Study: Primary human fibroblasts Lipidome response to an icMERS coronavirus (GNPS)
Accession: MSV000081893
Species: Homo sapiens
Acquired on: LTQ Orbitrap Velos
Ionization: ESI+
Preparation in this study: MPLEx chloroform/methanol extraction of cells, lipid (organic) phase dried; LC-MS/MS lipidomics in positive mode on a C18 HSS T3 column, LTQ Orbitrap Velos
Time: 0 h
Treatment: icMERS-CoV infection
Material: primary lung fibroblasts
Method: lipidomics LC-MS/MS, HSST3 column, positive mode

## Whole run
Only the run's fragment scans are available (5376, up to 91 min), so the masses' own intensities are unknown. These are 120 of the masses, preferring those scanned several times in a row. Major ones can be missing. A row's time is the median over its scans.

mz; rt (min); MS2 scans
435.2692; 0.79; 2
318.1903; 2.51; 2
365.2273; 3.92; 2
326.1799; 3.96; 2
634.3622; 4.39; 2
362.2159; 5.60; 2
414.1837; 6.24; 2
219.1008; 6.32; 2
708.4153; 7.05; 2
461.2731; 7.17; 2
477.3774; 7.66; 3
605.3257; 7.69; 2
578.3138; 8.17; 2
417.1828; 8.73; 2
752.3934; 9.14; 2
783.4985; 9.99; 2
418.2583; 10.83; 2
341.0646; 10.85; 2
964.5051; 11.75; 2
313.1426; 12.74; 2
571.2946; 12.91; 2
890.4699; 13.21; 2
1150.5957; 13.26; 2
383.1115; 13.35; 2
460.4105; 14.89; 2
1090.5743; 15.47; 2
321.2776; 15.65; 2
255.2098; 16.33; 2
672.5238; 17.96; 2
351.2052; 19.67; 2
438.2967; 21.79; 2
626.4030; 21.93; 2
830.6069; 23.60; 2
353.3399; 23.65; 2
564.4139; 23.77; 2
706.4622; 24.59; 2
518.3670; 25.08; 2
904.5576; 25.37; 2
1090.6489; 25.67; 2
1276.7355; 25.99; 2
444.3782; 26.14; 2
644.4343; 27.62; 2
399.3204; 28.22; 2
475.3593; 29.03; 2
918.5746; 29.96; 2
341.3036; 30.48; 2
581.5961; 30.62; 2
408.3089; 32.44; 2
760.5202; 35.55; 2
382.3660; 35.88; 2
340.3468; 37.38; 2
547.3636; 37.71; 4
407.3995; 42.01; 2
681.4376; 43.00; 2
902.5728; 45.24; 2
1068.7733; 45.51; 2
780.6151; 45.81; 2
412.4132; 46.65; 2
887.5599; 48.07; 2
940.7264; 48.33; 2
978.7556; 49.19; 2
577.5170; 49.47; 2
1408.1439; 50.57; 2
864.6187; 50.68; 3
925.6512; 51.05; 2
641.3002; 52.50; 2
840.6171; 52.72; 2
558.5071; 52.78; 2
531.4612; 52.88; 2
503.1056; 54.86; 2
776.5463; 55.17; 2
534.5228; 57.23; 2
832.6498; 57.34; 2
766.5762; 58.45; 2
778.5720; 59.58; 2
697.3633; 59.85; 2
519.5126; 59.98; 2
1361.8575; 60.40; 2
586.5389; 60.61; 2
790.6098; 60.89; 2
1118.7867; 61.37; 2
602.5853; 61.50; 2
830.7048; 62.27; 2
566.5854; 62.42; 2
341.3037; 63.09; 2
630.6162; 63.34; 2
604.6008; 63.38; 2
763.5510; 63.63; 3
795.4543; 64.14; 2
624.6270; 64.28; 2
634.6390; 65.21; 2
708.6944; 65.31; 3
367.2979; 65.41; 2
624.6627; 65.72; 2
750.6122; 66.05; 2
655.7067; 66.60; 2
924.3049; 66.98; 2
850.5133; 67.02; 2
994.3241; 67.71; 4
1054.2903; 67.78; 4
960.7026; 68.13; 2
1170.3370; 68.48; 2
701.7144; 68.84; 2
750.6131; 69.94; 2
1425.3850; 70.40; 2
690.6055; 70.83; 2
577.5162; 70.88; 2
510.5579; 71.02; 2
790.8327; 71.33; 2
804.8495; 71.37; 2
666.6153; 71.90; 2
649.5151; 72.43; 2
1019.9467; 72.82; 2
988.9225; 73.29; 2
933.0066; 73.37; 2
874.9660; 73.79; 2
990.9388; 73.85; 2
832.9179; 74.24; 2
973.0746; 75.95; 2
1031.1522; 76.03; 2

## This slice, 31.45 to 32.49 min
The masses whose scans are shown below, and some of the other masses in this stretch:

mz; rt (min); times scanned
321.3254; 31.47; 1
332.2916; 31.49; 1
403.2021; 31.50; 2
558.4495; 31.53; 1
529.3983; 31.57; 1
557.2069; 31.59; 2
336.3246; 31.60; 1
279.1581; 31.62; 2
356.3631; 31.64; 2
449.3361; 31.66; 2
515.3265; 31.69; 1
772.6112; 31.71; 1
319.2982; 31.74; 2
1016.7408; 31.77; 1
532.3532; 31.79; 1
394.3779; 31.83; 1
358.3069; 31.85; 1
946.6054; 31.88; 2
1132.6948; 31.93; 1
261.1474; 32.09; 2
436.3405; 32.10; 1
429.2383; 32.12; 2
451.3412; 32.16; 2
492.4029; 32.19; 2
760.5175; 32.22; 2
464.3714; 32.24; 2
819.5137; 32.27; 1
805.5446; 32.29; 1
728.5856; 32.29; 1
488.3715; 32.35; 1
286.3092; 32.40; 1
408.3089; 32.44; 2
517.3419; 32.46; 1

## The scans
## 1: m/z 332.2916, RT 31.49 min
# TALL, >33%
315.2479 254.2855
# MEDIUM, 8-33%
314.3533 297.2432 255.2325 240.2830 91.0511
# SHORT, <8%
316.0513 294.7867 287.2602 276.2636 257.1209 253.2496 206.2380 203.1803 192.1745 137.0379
Tentative composition C20H39NNaO+. This ion alone may not settle the call.

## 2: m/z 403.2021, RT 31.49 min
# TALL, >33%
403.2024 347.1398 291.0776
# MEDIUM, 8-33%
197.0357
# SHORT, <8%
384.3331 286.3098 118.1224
Tentative composition C23H32O4P+. Confidence 0.60.
Structure candidates for C23H31O4P [M+H]+, most likely first: 16% Cc1cc2c(c(C(C)(C)C)c1)OP(=O)(O)Oc1c(cc(C)cc1C(C)(C)C)C2; 84% not listed
Annotated peaks: m/z 403.2024 precursor; m/z 347.1398 C19H24O4P+; m/z 291.0776 C15H16O4P+; m/z 197.0357 C9H10O3P+

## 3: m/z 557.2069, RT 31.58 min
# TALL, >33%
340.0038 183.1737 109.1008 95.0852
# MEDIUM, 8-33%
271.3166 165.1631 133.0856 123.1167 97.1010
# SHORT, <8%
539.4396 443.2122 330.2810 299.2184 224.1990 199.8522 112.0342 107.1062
Fragments with one fitting formula: 165.1631 C12H21+, 133.0856 C6H13O3+, 123.1167 C9H15+, 109.1008 C8H13+, 97.1010 C7H13+, 95.0852 C7H11+. Ranked ion formulas (unconfirmed): C23H33N4O12+ 0.11. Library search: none.

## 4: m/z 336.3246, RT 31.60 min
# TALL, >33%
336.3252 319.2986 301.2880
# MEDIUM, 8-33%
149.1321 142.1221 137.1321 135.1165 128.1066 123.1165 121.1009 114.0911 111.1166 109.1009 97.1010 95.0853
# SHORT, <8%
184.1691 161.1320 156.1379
Composition C22H42NO+; not identified further. Confidence 0.99.
Annotated peaks: m/z 336.3252 precursor; m/z 319.2986 C22H39O+; m/z 301.2880 C22H37+; m/z 184.1691 C11H22NO+; m/z 161.1320 C12H17+; m/z 156.1379 C9H18NO+; m/z 149.1321 C11H17+; m/z 142.1221 C8H16NO+; m/z 137.1321 C10H17+; m/z 135.1165 C10H15+; m/z 128.1066 C7H14NO+; m/z 123.1165 C9H15+; m/z 121.1009 C9H13+; m/z 114.0911 C6H12NO+; m/z 111.1166 C8H15+; m/z 109.1009 C8H13+; m/z 97.1010 C7H13+; m/z 95.0853 C7H11+

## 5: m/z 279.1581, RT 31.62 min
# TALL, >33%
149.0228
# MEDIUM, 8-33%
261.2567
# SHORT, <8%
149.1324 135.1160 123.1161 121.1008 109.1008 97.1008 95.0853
Ion C16H23O4+, likely [M+H]+ of C16H22O4; structure open. Confidence 0.98. Class: Benzene and substituted derivatives.
Structure candidates for C16H22O4 [M+H]+, most likely first: 15% Dibutyl phthalate, CCCCOC(=O)c1ccccc1C(=O)OCCCC; 9% Diisobutyl phthalate, CC(C)COC(=O)c1ccccc1C(=O)OCC(C)C; 5% MEHP, CCCCC(CC)COC(=O)c1ccccc1C(=O)O; 71% not listed
Annotated peaks: m/z 149.0228 C8H5O3+; m/z 135.1160 C10H15+; m/z 121.1008 C9H13+; m/z 109.1008 C8H13+; m/z 97.1008 C7H13+; m/z 95.0853 C7H11+

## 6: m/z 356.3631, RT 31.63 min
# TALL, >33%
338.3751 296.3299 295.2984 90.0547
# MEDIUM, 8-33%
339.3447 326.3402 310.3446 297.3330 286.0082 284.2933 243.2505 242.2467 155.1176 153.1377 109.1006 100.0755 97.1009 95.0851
Fragments with one fitting formula: 155.1176 C8H15N2O+, 153.1377 C9H17N2+, 109.1006 C8H13+, 100.0755 C5H10NO+, 97.1009 C7H13+, 95.0851 C7H11+, 90.0547 C3H8NO2+. Formula: undetermined. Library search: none.

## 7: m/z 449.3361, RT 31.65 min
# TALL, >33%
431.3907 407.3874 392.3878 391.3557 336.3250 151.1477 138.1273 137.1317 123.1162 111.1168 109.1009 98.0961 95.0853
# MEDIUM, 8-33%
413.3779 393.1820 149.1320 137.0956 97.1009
Ranked ion formulas (unconfirmed): C26H45N2O4+ 0.83. Top candidate: [M+H]+ of C26H44N2O4. Under C26H45N2O4+: peaks explained: 336.3250 C22H42NO+, 151.1477 C11H19+, 149.1320 C11H17+, 138.1273 C9H16N+, 137.1317 C10H17+, 137.0956 C9H13O+, 123.1162 C9H15+, 111.1168 C8H15+, 109.1009 C8H13+, 98.0961 C6H12N+, 97.1009 C7H13+, 95.0853 C7H11+. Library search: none.

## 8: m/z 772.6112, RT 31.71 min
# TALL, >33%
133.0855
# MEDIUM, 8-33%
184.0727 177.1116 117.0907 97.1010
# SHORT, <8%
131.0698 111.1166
Ion C40H86NO12+, likely [M+NH4]+ of C40H82O12; structure open. Confidence 0.95. Class: Organooxygen compounds.
Structure candidates for C40H82O12 [M+NH4]+, most likely first: 59% CCCCCCCCCCCCCCCCCCOCCOCCOCCOCCOCCOCCOCCOCCOCCOCCOCCO; 41% not listed
Annotated peaks: m/z 177.1116 C8H17O4+; m/z 133.0855 C6H13O3+; m/z 131.0698 C6H11O3+; m/z 117.0907 C6H13O2+; m/z 111.1166 C8H15+; m/z 97.1010 C7H13+

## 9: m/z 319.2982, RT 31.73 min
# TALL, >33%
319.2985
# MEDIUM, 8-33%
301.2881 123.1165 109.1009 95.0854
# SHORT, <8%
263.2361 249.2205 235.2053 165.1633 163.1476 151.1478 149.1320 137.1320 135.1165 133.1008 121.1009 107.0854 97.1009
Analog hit: FA 18:2 | [M+H-H2O]+ | delta +56.0626 | +C4H8. Ion formula C22H39O+. Reads as C4H8 more (longer chain). The scaffold is a hypothesis.
Annotated peaks: m/z 319.2985 precursor; m/z 301.2881 C22H37+; m/z 263.2361 C18H31O+; m/z 165.1633 C12H21+; m/z 163.1476 C12H19+; m/z 151.1478 C11H19+; m/z 149.1320 C11H17+; m/z 137.1320 C10H17+; m/z 135.1165 C10H15+; m/z 133.1008 C10H13+; m/z 123.1165 C9H15+; m/z 121.1009 C9H13+; m/z 109.1009 C8H13+; m/z 107.0854 C8H11+; m/z 97.1009 C7H13+; m/z 95.0854 C7H11+

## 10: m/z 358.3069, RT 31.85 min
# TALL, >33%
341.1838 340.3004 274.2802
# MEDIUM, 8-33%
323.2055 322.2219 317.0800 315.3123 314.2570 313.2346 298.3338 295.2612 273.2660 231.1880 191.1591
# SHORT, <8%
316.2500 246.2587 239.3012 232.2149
Composition C22H41NNaO+; not identified further. This ion alone may not settle the call.

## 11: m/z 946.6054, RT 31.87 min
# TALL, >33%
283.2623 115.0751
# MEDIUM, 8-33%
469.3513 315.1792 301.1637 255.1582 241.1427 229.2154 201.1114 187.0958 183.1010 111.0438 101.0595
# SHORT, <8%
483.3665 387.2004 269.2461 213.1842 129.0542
Fragments with one fitting formula: 129.0542 C6H9O3+, 115.0751 C6H11O2+, 111.0438 C6H7O2+, 101.0595 C5H9O2+. Formula: undetermined. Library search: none.

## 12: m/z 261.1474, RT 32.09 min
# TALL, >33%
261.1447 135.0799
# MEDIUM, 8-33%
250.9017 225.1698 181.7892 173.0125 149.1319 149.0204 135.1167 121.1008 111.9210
Composition C16H21O3+; not identified further. Confidence 0.94.
Structure candidates for C16H20O3 [M+H]+, most likely first: 13% COc1ccc(CC2(C)C(=O)CCCC2=O)cc1C; 87% not listed
Annotated peaks: m/z 261.1447 precursor; m/z 149.1319 C11H17+; m/z 135.1167 C10H15+; m/z 135.0799 C9H11O+; m/z 121.1008 C9H13+

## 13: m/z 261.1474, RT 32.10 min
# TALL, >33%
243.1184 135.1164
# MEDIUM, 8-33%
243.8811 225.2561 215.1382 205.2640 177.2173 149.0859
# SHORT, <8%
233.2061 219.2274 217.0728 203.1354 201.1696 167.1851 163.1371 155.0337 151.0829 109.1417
Composition C16H21O3+; not identified further. This scan alone may not settle the call. Much of the strong signal is not assigned to this ion.

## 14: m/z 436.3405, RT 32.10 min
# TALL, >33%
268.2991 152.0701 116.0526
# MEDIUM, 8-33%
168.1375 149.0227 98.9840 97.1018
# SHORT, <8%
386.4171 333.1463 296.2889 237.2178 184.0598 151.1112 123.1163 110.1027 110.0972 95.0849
Tentative composition C26H46NO4+. Confidence 0.79. Class: Benzene and substituted derivatives.
Annotated peaks: m/z 268.2991 C18H38N+; m/z 184.0598 C8H10NO4+; m/z 168.1375 C10H18NO+; m/z 152.0701 C8H10NO2+; m/z 151.1112 C10H15O+; m/z 149.0227 C8H5O3+; m/z 123.1163 C9H15+; m/z 97.1018 C7H13+; m/z 95.0849 C7H11+

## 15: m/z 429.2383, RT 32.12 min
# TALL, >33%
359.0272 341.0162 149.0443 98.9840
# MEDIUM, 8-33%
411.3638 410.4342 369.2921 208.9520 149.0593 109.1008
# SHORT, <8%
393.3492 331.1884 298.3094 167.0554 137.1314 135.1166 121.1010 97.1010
Likely siloxane background ion. Confidence 0.95.

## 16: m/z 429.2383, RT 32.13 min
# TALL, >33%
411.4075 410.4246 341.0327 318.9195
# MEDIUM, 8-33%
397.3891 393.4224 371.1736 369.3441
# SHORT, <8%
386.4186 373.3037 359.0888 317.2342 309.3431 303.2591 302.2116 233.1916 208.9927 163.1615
Likely siloxane background ion. This scan alone may not settle the call. Confidence 0.93.

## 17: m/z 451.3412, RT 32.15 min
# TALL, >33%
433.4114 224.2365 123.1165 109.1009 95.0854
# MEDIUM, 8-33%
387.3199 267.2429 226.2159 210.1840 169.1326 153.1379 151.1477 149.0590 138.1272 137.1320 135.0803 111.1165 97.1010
Fragments with one fitting formula: 153.1379 C9H17N2+, 151.1477 C11H19+, 138.1272 C9H16N+, 137.1320 C10H17+, 135.0803 C9H11O+, 123.1165 C9H15+, 111.1165 C8H15+, 109.1009 C8H13+, 97.1010 C7H13+, 95.0854 C7H11+. Formula: undetermined. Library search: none.

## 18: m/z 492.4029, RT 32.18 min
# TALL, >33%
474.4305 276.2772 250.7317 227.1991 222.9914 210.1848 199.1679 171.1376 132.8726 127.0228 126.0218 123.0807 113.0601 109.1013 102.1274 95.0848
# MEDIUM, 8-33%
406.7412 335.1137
Tentative composition C30H54NO4+. Confidence 0.79.
Annotated peaks: m/z 227.1991 C14H27O2+; m/z 210.1848 C13H24NO+; m/z 199.1679 C12H23O2+; m/z 171.1376 C10H19O2+; m/z 123.0807 C8H11O+; m/z 113.0601 C6H9O2+; m/z 109.1013 C8H13+; m/z 102.1274 C6H16N+; m/z 95.0848 C7H11+

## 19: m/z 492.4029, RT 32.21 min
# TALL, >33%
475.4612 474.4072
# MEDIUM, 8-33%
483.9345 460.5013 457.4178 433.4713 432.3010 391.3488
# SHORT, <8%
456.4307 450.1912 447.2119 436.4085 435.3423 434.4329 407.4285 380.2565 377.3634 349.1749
Tentative composition C30H54NO4+. This scan alone may not settle the call. Much of the strong signal is not assigned to this ion.

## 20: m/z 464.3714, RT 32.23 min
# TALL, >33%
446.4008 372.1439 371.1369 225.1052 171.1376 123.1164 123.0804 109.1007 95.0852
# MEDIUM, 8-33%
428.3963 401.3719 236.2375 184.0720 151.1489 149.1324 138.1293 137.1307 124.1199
Tentative composition C28H50NO4+.

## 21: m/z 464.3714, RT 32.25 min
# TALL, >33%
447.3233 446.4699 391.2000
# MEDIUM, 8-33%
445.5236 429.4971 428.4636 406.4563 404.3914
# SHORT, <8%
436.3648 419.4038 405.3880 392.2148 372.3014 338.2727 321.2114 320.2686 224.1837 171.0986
Tentative composition C28H50NO4+. This scan alone may not settle the call. Much of the strong signal is not assigned to this ion.

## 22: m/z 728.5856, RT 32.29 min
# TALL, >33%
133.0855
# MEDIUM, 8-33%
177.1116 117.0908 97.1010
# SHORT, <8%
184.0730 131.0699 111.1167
Ion C38H82NO11+, likely [M+NH4]+ of C38H78O11; structure open. Confidence 0.95. Class: Organooxygen compounds.
Structure candidates for C38H78O11 [M+NH4]+, most likely first: 61% CCCCCCCCCCCCCCCCCCOCCOCCOCCOCCOCCOCCOCCOCCOCCOCCO; 39% not listed
Annotated peaks: m/z 131.0699 C6H11O3+; m/z 117.0908 C6H13O2+; m/z 111.1167 C8H15+; m/z 97.1010 C7H13+

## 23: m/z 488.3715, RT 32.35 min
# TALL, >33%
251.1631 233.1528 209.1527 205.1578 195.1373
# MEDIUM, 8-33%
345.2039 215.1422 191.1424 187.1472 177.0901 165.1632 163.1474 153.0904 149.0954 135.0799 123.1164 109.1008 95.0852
Composition C30H50NO4+; not identified further. Confidence 0.99.
Annotated peaks: m/z 345.2039 C21H29O4+; m/z 251.1631 C15H23O3+; m/z 233.1528 C15H21O2+; m/z 215.1422 C15H19O+; m/z 209.1527 C13H21O2+; m/z 205.1578 C14H21O+; m/z 195.1373 C12H19O2+; m/z 191.1424 C13H19O+; m/z 187.1472 C14H19+; m/z 177.0901 C11H13O2+; m/z 165.1632 C12H21+; m/z 163.1474 C12H19+; m/z 153.0904 C9H13O2+; m/z 149.0954 C10H13O+; m/z 135.0799 C9H11O+; m/z 123.1164 C9H15+; m/z 109.1008 C8H13+; m/z 95.0852 C7H11+

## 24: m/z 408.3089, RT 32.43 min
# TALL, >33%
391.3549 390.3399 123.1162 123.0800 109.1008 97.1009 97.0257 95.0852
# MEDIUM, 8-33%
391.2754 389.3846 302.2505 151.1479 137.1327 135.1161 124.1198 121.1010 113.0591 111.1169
Composition C24H42NO4+; not identified further. Confidence 0.95.
Annotated peaks: m/z 151.1479 C11H19+; m/z 137.1327 C10H17+; m/z 135.1161 C10H15+; m/z 123.1162 C9H15+; m/z 123.0800 C8H11O+; m/z 121.1010 C9H13+; m/z 113.0591 C6H9O2+; m/z 111.1169 C8H15+; m/z 109.1008 C8H13+; m/z 97.1009 C7H13+; m/z 95.0852 C7H11+

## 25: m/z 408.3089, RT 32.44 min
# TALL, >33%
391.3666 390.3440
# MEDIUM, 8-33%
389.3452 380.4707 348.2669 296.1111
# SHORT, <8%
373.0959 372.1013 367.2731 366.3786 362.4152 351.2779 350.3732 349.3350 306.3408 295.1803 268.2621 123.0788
Tentative composition C24H42NO4+. Much of the strong signal is not assigned to this ion.

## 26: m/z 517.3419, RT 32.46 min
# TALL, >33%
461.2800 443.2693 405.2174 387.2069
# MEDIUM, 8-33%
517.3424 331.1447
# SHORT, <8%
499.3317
Mass differences fit C4H8 to 461.2800. Ranked ion formulas (unconfirmed): C31H50O4P+ 0.55. Top candidate: [M+H]+ of C31H49O4P. Under C31H50O4P+: peaks explained: 499.3317 C31H48O3P+, 461.2800 C27H42O4P+, 443.2693 C27H40O3P+, 405.2174 C23H34O4P+, 387.2069 C23H32O3P+, 331.1447 C19H24O3P+. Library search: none.

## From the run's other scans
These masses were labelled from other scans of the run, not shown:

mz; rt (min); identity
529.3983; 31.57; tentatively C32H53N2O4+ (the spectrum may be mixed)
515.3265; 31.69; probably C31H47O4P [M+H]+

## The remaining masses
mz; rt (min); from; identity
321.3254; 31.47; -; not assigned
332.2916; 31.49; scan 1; tentatively C20H39NNaO+
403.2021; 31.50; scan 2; tentatively C23H32O4P+
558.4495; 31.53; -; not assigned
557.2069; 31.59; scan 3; not assigned
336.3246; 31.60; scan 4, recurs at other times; C22H42NO+ (perhaps background, or a peak's tail)
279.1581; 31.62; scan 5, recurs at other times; probably C16H22O4 [M+H]+ (perhaps background, or a peak's tail)
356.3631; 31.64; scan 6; not assigned
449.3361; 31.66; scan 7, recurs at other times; not assigned (perhaps background, or a peak's tail)
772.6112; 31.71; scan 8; probably C40H82O12 [M+NH4]+
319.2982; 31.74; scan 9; C22H39O+
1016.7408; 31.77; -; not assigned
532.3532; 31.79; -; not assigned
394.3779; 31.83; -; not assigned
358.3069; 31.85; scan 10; probably C22H41NNaO+
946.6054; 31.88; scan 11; not assigned
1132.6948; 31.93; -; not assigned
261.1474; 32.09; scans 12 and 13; C16H21O3+
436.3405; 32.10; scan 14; tentatively C26H46NO4+
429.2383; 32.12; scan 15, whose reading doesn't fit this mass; not assigned
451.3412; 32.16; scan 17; not assigned
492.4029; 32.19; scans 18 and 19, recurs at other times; tentatively C30H54NO4+ (perhaps background, or a peak's tail)
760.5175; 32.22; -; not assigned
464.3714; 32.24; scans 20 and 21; tentatively C28H50NO4+
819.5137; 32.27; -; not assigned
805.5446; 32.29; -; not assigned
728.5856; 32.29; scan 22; probably C38H78O11 [M+NH4]+
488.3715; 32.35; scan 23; C30H50NO4+
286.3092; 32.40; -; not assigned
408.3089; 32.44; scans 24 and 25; C24H42NO4+
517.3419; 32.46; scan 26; not assigned